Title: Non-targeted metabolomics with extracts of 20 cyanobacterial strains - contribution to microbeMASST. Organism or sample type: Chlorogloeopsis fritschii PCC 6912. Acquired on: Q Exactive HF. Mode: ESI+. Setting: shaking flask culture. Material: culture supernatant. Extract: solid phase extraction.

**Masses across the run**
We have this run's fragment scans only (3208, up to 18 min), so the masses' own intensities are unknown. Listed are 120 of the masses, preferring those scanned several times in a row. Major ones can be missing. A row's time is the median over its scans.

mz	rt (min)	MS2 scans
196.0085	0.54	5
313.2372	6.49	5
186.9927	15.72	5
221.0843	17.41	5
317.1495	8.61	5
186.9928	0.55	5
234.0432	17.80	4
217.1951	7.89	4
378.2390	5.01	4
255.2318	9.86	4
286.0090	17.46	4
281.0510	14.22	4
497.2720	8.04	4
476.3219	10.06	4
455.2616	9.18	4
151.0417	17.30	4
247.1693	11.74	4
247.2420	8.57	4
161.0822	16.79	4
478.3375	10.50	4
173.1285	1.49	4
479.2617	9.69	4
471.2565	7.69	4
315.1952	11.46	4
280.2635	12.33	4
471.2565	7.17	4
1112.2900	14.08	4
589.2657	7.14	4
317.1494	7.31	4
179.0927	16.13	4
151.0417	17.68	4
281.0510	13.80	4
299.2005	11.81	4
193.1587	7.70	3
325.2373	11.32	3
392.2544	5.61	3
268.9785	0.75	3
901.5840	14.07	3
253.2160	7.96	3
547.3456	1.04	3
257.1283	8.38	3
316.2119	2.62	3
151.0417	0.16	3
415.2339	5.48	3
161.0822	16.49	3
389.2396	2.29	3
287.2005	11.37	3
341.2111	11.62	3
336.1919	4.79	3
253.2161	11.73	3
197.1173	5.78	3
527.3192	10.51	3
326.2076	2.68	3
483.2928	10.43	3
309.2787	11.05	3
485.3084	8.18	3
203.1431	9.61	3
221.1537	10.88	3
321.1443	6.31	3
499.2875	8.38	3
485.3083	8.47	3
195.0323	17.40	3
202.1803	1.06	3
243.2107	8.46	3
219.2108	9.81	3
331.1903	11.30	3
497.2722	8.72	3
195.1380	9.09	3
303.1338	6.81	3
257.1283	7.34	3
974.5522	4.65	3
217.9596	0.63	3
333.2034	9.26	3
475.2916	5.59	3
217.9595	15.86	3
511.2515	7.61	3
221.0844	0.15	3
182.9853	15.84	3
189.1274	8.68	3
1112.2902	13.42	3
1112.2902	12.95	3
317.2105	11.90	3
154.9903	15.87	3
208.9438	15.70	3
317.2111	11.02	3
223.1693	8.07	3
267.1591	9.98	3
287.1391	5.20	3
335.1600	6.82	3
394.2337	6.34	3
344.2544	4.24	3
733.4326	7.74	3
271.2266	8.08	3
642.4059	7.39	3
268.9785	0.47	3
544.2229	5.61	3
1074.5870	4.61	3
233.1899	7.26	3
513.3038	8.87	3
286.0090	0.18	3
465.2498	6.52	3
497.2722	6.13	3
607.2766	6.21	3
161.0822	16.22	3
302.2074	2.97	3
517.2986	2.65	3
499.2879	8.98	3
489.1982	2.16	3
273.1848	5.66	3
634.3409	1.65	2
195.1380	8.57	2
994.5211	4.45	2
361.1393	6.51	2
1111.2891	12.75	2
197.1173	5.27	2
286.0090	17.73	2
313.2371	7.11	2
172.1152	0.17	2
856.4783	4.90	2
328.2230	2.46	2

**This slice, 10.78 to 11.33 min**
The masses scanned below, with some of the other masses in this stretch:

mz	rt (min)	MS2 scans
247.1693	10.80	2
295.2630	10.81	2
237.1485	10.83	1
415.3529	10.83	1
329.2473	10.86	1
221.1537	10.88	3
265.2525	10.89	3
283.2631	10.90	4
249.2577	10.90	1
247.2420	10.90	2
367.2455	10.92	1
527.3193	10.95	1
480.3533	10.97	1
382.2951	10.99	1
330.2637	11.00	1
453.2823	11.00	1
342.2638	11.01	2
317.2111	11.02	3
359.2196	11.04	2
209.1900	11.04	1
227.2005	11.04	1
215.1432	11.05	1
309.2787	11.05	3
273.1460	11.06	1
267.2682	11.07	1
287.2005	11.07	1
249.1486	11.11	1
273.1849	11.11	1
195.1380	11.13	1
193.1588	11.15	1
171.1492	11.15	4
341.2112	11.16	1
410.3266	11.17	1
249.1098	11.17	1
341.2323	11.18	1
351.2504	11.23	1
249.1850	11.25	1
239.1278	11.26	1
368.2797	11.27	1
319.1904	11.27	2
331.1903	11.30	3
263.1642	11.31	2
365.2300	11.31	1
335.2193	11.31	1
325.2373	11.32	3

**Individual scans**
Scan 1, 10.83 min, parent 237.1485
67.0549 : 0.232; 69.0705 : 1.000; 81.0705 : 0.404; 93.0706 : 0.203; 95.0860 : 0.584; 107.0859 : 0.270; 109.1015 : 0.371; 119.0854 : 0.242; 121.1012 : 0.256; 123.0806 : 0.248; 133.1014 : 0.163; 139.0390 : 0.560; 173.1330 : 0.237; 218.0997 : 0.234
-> C14H21O3+; most likely C14H20O3 as [M+H]+. No structure assigned.
Peak formulas, by exact mass: 67.0549 = C5H7+ | 69.0705 = C5H9+ | 81.0705 = C6H9+ | 93.0706 = C7H9+ | 95.0860 = C7H11+ | 107.0859 = C8H11+ | 109.1015 = C8H13+ | 119.0854 = C9H11+ | 121.1012 = C9H13+ | 123.0806 = C8H11O+ | 133.1014 = C10H13+ | 139.0390 = C7H7O3+ | 173.1330 = C13H17+
Candidates for C14H20O3 [M+H]+, with the chance of each: 3-[(E)-dec-1-enyl]furan-2,5-dione, CCCCCCCCC=CC1=CC(=O)OC1=O (0.06) | 3-(8-methylnon-1-enyl)furan-2,5-dione, CC(C)CCCCCC=CC1=CC(=O)OC1=O (0.05) | 3-[(3E,7E)-deca-3,7-dien-2-yl]oxolane-2,5-dione, CCC=CCCC=CC(C)C1CC(=O)OC1=O (0.04) | not listed (0.85)

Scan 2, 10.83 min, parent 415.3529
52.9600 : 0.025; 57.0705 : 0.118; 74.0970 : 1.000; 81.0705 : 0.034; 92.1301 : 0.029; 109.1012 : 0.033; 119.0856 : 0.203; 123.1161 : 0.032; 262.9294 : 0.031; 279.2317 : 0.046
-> Formula candidates: C23H47N2O4+, score 0.90. The first would be C23H46N2O4 as [M+H]+. If C23H47N2O4+: assigned product ions: 119.0856 C9H11+, 74.0970 C4H12N+, 57.0705 C4H9+.

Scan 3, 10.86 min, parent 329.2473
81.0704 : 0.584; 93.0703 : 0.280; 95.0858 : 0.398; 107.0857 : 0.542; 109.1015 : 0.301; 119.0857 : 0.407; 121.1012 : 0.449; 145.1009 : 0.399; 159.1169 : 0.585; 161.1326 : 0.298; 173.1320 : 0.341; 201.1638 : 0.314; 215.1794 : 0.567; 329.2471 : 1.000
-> Ion formula C22H33O2+; adduct and structure open.
Peak formulas, by exact mass: 81.0704 = C6H9+ | 93.0703 = C7H9+ | 95.0858 = C7H11+ | 107.0857 = C8H11+ | 109.1015 = C8H13+ | 119.0857 = C9H11+ | 121.1012 = C9H13+ | 145.1009 = C11H13+ | 159.1169 = C12H15+ | 161.1326 = C12H17+ | 173.1320 = C13H17+ | 201.1638 = C15H21+ | 215.1794 = C16H23+ | 329.2471 = precursor

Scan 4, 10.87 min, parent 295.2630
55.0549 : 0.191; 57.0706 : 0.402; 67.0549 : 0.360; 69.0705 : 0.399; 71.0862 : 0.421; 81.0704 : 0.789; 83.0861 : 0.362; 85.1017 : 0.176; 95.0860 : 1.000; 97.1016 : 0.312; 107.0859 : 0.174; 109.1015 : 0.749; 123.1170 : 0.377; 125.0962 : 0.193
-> Ion formula C19H35O2+; adduct and structure open.
Peak formulas, by exact mass: 55.0549 = C4H7+ | 57.0706 = C4H9+ | 67.0549 = C5H7+ | 69.0705 = C5H9+ | 71.0862 = C5H11+ | 81.0704 = C6H9+ | 83.0861 = C6H11+ | 85.1017 = C6H13+ | 95.0860 = C7H11+ | 97.1016 = C7H13+ | 107.0859 = C8H11+ | 109.1015 = C8H13+ | 123.1170 = C9H15+ | 125.0962 = C8H13O+

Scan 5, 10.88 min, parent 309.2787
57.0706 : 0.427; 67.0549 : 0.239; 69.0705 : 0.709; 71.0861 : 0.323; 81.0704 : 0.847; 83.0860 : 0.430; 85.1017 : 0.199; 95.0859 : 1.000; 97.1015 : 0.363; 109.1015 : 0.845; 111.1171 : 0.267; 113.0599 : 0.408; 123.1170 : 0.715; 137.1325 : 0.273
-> Ion formula C20H37O2+; adduct and structure open.
Peak formulas, by exact mass: 57.0706 = C4H9+ | 67.0549 = C5H7+ | 69.0705 = C5H9+ | 71.0861 = C5H11+ | 81.0704 = C6H9+ | 83.0860 = C6H11+ | 85.1017 = C6H13+ | 95.0859 = C7H11+ | 97.1015 = C7H13+ | 109.1015 = C8H13+ | 111.1171 = C8H15+ | 113.0599 = C6H9O2+ | 123.1170 = C9H15+ | 137.1325 = C10H17+

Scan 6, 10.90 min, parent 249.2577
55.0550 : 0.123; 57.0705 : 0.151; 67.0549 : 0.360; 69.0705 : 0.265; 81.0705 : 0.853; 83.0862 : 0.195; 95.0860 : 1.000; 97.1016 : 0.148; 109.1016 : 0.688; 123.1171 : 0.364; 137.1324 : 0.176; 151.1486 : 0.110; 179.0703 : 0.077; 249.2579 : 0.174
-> Ion formula C18H33+; adduct and structure open.
Peak formulas, by exact mass: 55.0550 = C4H7+ | 57.0705 = C4H9+ | 67.0549 = C5H7+ | 69.0705 = C5H9+ | 81.0705 = C6H9+ | 83.0862 = C6H11+ | 95.0860 = C7H11+ | 97.1016 = C7H13+ | 109.1016 = C8H13+ | 123.1171 = C9H15+ | 137.1324 = C10H17+ | 151.1486 = C11H19+ | 249.2579 = precursor

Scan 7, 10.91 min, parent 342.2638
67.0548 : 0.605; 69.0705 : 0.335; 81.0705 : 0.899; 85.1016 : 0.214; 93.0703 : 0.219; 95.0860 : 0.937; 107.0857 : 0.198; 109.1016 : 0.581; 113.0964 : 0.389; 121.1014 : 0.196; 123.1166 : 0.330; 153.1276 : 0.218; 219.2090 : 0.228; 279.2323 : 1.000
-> Ion formula C19H36NO4+; adduct and structure open.
Peak formulas, by exact mass: 67.0548 = C5H7+ | 69.0705 = C5H9+ | 81.0705 = C6H9+ | 85.1016 = C6H13+ | 93.0703 = C7H9+ | 95.0860 = C7H11+ | 107.0857 = C8H11+ | 109.1016 = C8H13+ | 113.0964 = C7H13O+ | 121.1014 = C9H13+ | 123.1166 = C9H15+ | 153.1276 = C10H17O+ | 279.2323 = C18H31O2+

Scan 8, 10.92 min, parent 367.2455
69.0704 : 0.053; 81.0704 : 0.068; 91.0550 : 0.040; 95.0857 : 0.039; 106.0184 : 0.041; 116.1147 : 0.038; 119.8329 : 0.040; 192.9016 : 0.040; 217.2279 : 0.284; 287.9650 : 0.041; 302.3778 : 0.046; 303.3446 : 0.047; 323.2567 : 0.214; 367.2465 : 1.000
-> Neutral losses: CO2 to 323.2567. By mass alone: 95.0857 C7H11+, 81.0704 C6H9+, 69.0704 C5H9+.

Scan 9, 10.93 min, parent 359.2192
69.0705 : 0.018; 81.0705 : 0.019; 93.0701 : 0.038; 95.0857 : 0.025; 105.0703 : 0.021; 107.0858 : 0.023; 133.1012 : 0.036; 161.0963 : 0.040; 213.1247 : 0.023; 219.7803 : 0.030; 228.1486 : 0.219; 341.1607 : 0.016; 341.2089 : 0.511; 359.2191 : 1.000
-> C20H32NaO4+; most likely C20H32O4 as [M+Na]+. No structure assigned.
Peak formulas, by exact mass: 93.0701 = C7H9+ | 95.0857 = C7H11+ | 105.0703 = C8H9+ | 107.0858 = C8H11+ | 133.1012 = C10H13+ | 161.0963 = C11H13O+ | 213.1247 = C13H18NaO+ | 228.1486 = C14H21NaO+• | 341.2089 = C20H30NaO3+ | 359.2191 = precursor

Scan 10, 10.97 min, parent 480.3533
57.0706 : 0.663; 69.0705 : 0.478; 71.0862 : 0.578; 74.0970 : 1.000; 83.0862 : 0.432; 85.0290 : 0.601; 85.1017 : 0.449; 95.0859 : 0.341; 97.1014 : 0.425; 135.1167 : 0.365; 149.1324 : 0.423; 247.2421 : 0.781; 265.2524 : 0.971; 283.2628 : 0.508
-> Ion formula C24H50NO8+; adduct and structure open.
Peak formulas, by exact mass: 57.0706 = C4H9+ | 69.0705 = C5H9+ | 71.0862 = C5H11+ | 83.0862 = C6H11+ | 85.0290 = C4H5O2+ | 85.1017 = C6H13+ | 95.0859 = C7H11+ | 97.1014 = C7H13+ | 135.1167 = C10H15+ | 149.1324 = C11H17+ | 247.2421 = C18H31+

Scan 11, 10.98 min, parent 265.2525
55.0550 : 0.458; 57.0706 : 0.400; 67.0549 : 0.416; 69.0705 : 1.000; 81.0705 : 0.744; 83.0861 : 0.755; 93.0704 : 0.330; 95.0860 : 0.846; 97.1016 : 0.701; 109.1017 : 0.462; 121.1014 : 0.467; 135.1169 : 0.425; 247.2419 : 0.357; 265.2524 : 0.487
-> Ion formula C18H33O+; adduct and structure open.
Peak formulas, by exact mass: 55.0550 = C4H7+ | 57.0706 = C4H9+ | 67.0549 = C5H7+ | 69.0705 = C5H9+ | 81.0705 = C6H9+ | 83.0861 = C6H11+ | 93.0704 = C7H9+ | 95.0860 = C7H11+ | 97.1016 = C7H13+ | 109.1017 = C8H13+ | 121.1014 = C9H13+ | 135.1169 = C10H15+ | 247.2419 = C18H31+ | 265.2524 = precursor

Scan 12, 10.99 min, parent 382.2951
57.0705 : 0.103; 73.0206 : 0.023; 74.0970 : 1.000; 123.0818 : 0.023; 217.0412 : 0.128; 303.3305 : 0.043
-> Ion formula C22H40NO4+; adduct and structure open.
Peak formulas, by exact mass: 57.0705 = C4H9+ | 74.0970 = C4H12N+

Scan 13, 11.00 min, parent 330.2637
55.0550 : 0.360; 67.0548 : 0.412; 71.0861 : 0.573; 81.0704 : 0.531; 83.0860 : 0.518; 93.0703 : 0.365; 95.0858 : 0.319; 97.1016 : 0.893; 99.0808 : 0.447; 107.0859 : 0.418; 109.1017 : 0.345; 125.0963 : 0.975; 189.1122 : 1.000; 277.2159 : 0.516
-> C18H36NO4+; most likely C18H32O4 as [M+NH4]+. No structure assigned. Class: Fatty Acyls.
Peak formulas, by exact mass: 55.0550 = C4H7+ | 67.0548 = C5H7+ | 71.0861 = C5H11+ | 81.0704 = C6H9+ | 83.0860 = C6H11+ | 93.0703 = C7H9+ | 95.0858 = C7H11+ | 97.1016 = C7H13+ | 99.0808 = C6H11O+ | 107.0859 = C8H11+ | 109.1017 = C8H13+ | 125.0963 = C8H13O+ | 189.1122 = C9H17O4+

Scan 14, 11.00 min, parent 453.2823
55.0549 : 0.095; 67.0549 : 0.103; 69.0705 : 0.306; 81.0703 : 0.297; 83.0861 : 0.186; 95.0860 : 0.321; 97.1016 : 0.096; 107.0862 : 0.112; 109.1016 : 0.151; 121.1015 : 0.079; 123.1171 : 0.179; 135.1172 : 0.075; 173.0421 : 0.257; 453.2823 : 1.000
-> By mass alone: 135.1172 C10H15+, 123.1171 C9H15+, 121.1015 C9H13+, 109.1016 C8H13+, 107.0862 C8H11+, 97.1016 C7H13+, 95.0860 C7H11+, 83.0861 C6H11+, 81.0703 C6H9+, 69.0705 C5H9+, 67.0549 C5H7+.

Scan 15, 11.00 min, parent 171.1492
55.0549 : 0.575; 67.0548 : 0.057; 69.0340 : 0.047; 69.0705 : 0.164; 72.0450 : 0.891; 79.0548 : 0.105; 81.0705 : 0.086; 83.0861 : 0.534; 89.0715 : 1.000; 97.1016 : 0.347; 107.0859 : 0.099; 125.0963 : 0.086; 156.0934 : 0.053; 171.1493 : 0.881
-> C9H19N2O+; most likely C9H18N2O as [M+H]+. No structure assigned.
Peak formulas, by exact mass: 55.0549 = C4H7+ | 67.0548 = C5H7+ | 69.0340 = C4H5O+ | 69.0705 = C5H9+ | 72.0450 = C3H6NO+ | 79.0548 = C6H7+ | 81.0705 = C6H9+ | 83.0861 = C6H11+ | 89.0715 = C3H9N2O+ | 97.1016 = C7H13+ | 107.0859 = C8H11+ | 125.0963 = C8H13O+ | 171.1493 = precursor
Candidates for C9H18N2O [M+H]+, with the chance of each: 3-Cyclohexyl-1,1-dimethylurea, CN(C)C(=O)NC1CCCCC1 (0.47) | not listed (0.53)

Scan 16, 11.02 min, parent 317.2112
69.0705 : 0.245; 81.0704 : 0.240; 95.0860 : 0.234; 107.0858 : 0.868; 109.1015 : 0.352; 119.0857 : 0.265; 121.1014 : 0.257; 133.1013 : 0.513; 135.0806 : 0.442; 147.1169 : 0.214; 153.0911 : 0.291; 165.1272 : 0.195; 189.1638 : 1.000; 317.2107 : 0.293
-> Ion formula C20H29O3+; adduct and structure open.
Peak formulas, by exact mass: 69.0705 = C5H9+ | 81.0704 = C6H9+ | 95.0860 = C7H11+ | 107.0858 = C8H11+ | 109.1015 = C8H13+ | 119.0857 = C9H11+ | 121.1014 = C9H13+ | 133.1013 = C10H13+ | 135.0806 = C9H11O+ | 147.1169 = C11H15+ | 153.0911 = C9H13O2+ | 165.1272 = C11H17O+ | 189.1638 = C14H21+ | 317.2107 = precursor

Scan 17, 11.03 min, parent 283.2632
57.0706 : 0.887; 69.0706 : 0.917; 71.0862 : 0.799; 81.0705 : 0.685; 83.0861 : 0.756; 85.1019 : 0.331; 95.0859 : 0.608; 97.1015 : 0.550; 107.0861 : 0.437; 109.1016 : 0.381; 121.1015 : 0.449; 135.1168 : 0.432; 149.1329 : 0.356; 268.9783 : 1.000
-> Ion formula C18H35O2+; adduct and structure open.
Peak formulas, by exact mass: 57.0706 = C4H9+ | 69.0706 = C5H9+ | 71.0862 = C5H11+ | 81.0705 = C6H9+ | 83.0861 = C6H11+ | 85.1019 = C6H13+ | 95.0859 = C7H11+ | 97.1015 = C7H13+ | 107.0861 = C8H11+ | 109.1016 = C8H13+ | 121.1015 = C9H13+ | 135.1168 = C10H15+ | 149.1329 = C11H17+

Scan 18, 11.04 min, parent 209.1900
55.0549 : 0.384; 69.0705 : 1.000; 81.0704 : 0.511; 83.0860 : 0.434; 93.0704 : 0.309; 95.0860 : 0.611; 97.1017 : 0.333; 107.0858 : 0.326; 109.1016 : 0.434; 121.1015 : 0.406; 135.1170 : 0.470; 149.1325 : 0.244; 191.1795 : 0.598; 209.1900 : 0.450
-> Ion formula C14H25O+; adduct and structure open. Class: Fatty Acyls.
Peak formulas, by exact mass: 55.0549 = C4H7+ | 69.0705 = C5H9+ | 81.0704 = C6H9+ | 83.0860 = C6H11+ | 93.0704 = C7H9+ | 95.0860 = C7H11+ | 97.1017 = C7H13+ | 107.0858 = C8H11+ | 109.1016 = C8H13+ | 121.1015 = C9H13+ | 135.1170 = C10H15+ | 149.1325 = C11H17+ | 191.1795 = C14H23+ | 209.1900 = precursor

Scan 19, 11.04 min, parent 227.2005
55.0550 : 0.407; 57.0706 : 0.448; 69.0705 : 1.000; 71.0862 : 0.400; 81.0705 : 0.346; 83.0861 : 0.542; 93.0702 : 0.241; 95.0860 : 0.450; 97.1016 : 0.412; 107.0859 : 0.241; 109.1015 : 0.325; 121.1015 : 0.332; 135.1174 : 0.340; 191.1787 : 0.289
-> Ion formula C14H27O2+; adduct and structure open.
Peak formulas, by exact mass: 55.0550 = C4H7+ | 57.0706 = C4H9+ | 69.0705 = C5H9+ | 71.0862 = C5H11+ | 81.0705 = C6H9+ | 83.0861 = C6H11+ | 93.0702 = C7H9+ | 95.0860 = C7H11+ | 97.1016 = C7H13+ | 107.0859 = C8H11+ | 109.1015 = C8H13+ | 121.1015 = C9H13+

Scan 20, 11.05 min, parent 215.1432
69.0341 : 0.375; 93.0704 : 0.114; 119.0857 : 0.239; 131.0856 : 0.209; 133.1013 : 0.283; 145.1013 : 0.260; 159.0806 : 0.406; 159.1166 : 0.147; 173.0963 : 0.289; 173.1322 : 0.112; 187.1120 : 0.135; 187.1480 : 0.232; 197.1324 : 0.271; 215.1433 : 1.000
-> Ion formula C15H19O+; adduct and structure open.
Peak formulas, by exact mass: 69.0341 = C4H5O+ | 93.0704 = C7H9+ | 119.0857 = C9H11+ | 131.0856 = C10H11+ | 133.1013 = C10H13+ | 145.1013 = C11H13+ | 159.0806 = C11H11O+ | 159.1166 = C12H15+ | 173.0963 = C12H13O+ | 173.1322 = C13H17+ | 187.1120 = C13H15O+ | 187.1480 = C14H19+ | 197.1324 = C15H17+ | 215.1433 = precursor

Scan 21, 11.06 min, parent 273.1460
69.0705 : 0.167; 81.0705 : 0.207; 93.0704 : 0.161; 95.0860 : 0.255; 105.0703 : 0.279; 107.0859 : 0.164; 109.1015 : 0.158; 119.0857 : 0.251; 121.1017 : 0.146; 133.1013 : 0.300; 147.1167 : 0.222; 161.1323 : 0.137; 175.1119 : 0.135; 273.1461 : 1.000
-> C15H22NaO3+; most likely C15H22O3 as [M+Na]+. No structure assigned.
Peak formulas, by exact mass: 69.0705 = C5H9+ | 81.0705 = C6H9+ | 93.0704 = C7H9+ | 95.0860 = C7H11+ | 105.0703 = C8H9+ | 107.0859 = C8H11+ | 109.1015 = C8H13+ | 119.0857 = C9H11+ | 121.1017 = C9H13+ | 133.1013 = C10H13+ | 147.1167 = C11H15+ | 161.1323 = C12H17+ | 175.1119 = C12H15O+ | 273.1461 = precursor

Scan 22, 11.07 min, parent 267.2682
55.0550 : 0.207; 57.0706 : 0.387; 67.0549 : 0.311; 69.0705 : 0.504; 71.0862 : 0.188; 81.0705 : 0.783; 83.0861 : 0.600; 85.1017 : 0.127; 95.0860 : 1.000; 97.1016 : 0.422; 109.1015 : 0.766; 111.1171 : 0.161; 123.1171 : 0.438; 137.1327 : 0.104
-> Ion formula C18H35O+; adduct and structure open.
Peak formulas, by exact mass: 55.0550 = C4H7+ | 57.0706 = C4H9+ | 67.0549 = C5H7+ | 69.0705 = C5H9+ | 71.0862 = C5H11+ | 81.0705 = C6H9+ | 83.0861 = C6H11+ | 85.1017 = C6H13+ | 95.0860 = C7H11+ | 97.1016 = C7H13+ | 109.1015 = C8H13+ | 111.1171 = C8H15+ | 123.1171 = C9H15+ | 137.1327 = C10H17+

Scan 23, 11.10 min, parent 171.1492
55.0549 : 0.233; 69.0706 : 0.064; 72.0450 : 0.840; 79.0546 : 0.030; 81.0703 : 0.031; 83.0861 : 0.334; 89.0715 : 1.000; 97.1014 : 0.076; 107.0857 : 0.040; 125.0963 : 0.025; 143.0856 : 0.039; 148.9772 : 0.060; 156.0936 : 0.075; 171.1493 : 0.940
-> C9H19N2O+; most likely C9H18N2O as [M+H]+. No structure assigned.
Peak formulas, by exact mass: 55.0549 = C4H7+ | 69.0706 = C5H9+ | 72.0450 = C3H6NO+ | 83.0861 = C6H11+ | 89.0715 = C3H9N2O+ | 97.1014 = C7H13+ | 171.1493 = precursor
Candidates for C9H18N2O [M+H]+, with the chance of each: 3-Cyclohexyl-1,1-dimethylurea, CN(C)C(=O)NC1CCCCC1 (0.27) | not listed (0.73)

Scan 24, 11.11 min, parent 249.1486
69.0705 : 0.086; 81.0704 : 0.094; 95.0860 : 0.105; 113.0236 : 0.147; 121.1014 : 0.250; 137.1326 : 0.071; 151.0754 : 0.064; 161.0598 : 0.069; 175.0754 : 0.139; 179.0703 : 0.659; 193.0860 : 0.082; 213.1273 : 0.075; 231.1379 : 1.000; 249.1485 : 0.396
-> C15H21O3+; most likely C15H20O3 as [M+H]+. No structure assigned.
Peak formulas, by exact mass: 69.0705 = C5H9+ | 81.0704 = C6H9+ | 95.0860 = C7H11+ | 113.0236 = C5H5O3+ | 121.1014 = C9H13+ | 137.1326 = C10H17+ | 151.0754 = C9H11O2+ | 161.0598 = C10H9O2+ | 175.0754 = C11H11O2+ | 179.0703 = C10H11O3+ | 193.0860 = C11H13O3+ | 213.1273 = C15H17O+ | 231.1379 = C15H19O2+ | 249.1485 = precursor

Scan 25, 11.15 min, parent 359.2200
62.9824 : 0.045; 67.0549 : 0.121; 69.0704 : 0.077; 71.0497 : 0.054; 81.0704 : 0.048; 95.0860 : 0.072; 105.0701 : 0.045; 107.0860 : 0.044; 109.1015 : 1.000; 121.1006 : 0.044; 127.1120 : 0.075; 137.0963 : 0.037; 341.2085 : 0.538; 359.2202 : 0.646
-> By mass alone: 127.1120 C8H15O+, 109.1015 C8H13+, 95.0860 C7H11+, 71.0497 C4H7O+, 69.0704 C5H9+.

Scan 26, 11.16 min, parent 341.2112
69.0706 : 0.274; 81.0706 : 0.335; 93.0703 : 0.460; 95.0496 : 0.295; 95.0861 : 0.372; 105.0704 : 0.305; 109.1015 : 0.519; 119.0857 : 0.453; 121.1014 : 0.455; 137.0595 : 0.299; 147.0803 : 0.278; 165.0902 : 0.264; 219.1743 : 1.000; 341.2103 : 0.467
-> Ion formula C22H29O3+; adduct and structure open.
Peak formulas, by exact mass: 69.0706 = C5H9+ | 81.0706 = C6H9+ | 93.0703 = C7H9+ | 95.0496 = C6H7O+ | 95.0861 = C7H11+ | 105.0704 = C8H9+ | 109.1015 = C8H13+ | 119.0857 = C9H11+ | 121.1014 = C9H13+ | 137.0595 = C8H9O2+ | 147.0803 = C10H11O+ | 219.1743 = C15H23O+ | 341.2103 = precursor

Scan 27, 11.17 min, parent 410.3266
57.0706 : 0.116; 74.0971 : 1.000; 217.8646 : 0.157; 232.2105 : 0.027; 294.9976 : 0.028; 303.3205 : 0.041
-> Best ion formula, uncertain: C24H44NO4+.
Peak formulas, by exact mass: 57.0706 = C4H9+ | 74.0971 = C4H12N+

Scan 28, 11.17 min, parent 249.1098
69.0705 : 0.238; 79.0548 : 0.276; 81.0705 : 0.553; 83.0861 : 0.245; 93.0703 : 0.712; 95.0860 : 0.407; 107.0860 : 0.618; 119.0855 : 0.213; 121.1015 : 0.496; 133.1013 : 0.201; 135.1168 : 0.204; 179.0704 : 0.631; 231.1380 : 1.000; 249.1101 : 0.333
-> C12H18NaO4+; most likely C12H18O4 as [M+Na]+. No structure assigned. This scan alone may not settle the call.
Peak formulas, by exact mass: 69.0705 = C5H9+ | 79.0548 = C6H7+ | 81.0705 = C6H9+ | 83.0861 = C6H11+ | 93.0703 = C7H9+ | 95.0860 = C7H11+ | 107.0860 = C8H11+ | 119.0855 = C9H11+ | 121.1015 = C9H13+ | 133.1013 = C10H13+ | 135.1168 = C10H15+ | 179.0704 = C10H11O3+ | 249.1101 = precursor

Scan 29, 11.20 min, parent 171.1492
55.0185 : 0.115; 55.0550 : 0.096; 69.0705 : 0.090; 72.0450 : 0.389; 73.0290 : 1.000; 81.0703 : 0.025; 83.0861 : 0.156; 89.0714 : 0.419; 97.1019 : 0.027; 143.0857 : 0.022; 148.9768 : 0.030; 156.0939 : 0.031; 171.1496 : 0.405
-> Ion formula C9H19N2O+; adduct and structure open. This scan alone may not settle the call.
Peak formulas, by exact mass: 55.0185 = C3H3O+ | 55.0550 = C4H7+ | 69.0705 = C5H9+ | 72.0450 = C3H6NO+ | 83.0861 = C6H11+ | 89.0714 = C3H9N2O+ | 171.1496 = precursor

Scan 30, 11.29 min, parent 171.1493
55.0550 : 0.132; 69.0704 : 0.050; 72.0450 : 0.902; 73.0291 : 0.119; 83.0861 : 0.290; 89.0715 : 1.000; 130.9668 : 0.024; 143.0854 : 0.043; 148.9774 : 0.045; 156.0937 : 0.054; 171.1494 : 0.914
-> C9H19N2O+; most likely C9H18N2O as [M+H]+. No structure assigned.
Peak formulas, by exact mass: 55.0550 = C4H7+ | 69.0704 = C5H9+ | 72.0450 = C3H6NO+ | 83.0861 = C6H11+ | 89.0715 = C3H9N2O+ | 171.1494 = precursor
Candidates for C9H18N2O [M+H]+, with the chance of each: 3-Cyclohexyl-1,1-dimethylurea, CN(C)C(=O)NC1CCCCC1 (0.28) | not listed (0.72)

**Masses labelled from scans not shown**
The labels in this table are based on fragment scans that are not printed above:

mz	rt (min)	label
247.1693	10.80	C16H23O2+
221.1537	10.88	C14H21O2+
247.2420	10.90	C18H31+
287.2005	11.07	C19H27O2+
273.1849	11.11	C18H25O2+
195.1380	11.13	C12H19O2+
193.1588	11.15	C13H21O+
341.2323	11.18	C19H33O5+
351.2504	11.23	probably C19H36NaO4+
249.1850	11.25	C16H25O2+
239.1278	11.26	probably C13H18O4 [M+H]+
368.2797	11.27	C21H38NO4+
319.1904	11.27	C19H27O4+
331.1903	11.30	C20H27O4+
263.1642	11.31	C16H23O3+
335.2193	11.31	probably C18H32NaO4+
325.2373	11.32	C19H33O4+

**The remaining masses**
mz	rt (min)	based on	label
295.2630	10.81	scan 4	C19H35O2+
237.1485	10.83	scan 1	probably C14H20O3 [M+H]+
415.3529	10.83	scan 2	unassigned
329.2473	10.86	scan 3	C22H33O2+
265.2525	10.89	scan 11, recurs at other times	C18H33O+ (perhaps background, or a peak's tail)
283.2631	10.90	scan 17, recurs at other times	C18H35O2+ (perhaps background, or a peak's tail)
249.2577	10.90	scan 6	C18H33+
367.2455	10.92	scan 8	unassigned
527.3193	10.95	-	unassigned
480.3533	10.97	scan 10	C24H50NO8+
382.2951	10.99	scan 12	C22H40NO4+
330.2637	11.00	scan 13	probably C18H32O4 [M+NH4]+
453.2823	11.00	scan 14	unassigned
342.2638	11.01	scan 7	C19H36NO4+
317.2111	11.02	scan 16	C20H29O3+
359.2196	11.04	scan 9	probably C20H32O4 [M+Na]+
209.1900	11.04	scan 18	C14H25O+
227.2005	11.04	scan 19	C14H27O2+
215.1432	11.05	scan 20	C15H19O+
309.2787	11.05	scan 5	C20H37O2+
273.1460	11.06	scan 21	probably C15H22O3 [M+Na]+
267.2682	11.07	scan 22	C18H35O+
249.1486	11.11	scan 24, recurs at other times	probably C15H20O3 [M+H]+ (perhaps background, or a peak's tail)
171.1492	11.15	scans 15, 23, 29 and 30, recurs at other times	probably C9H18N2O [M+H]+ (perhaps background, or a peak's tail)
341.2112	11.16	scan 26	C22H29O3+
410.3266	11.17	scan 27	tentatively C24H44NO4+
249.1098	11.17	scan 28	probably C12H18O4 [M+Na]+
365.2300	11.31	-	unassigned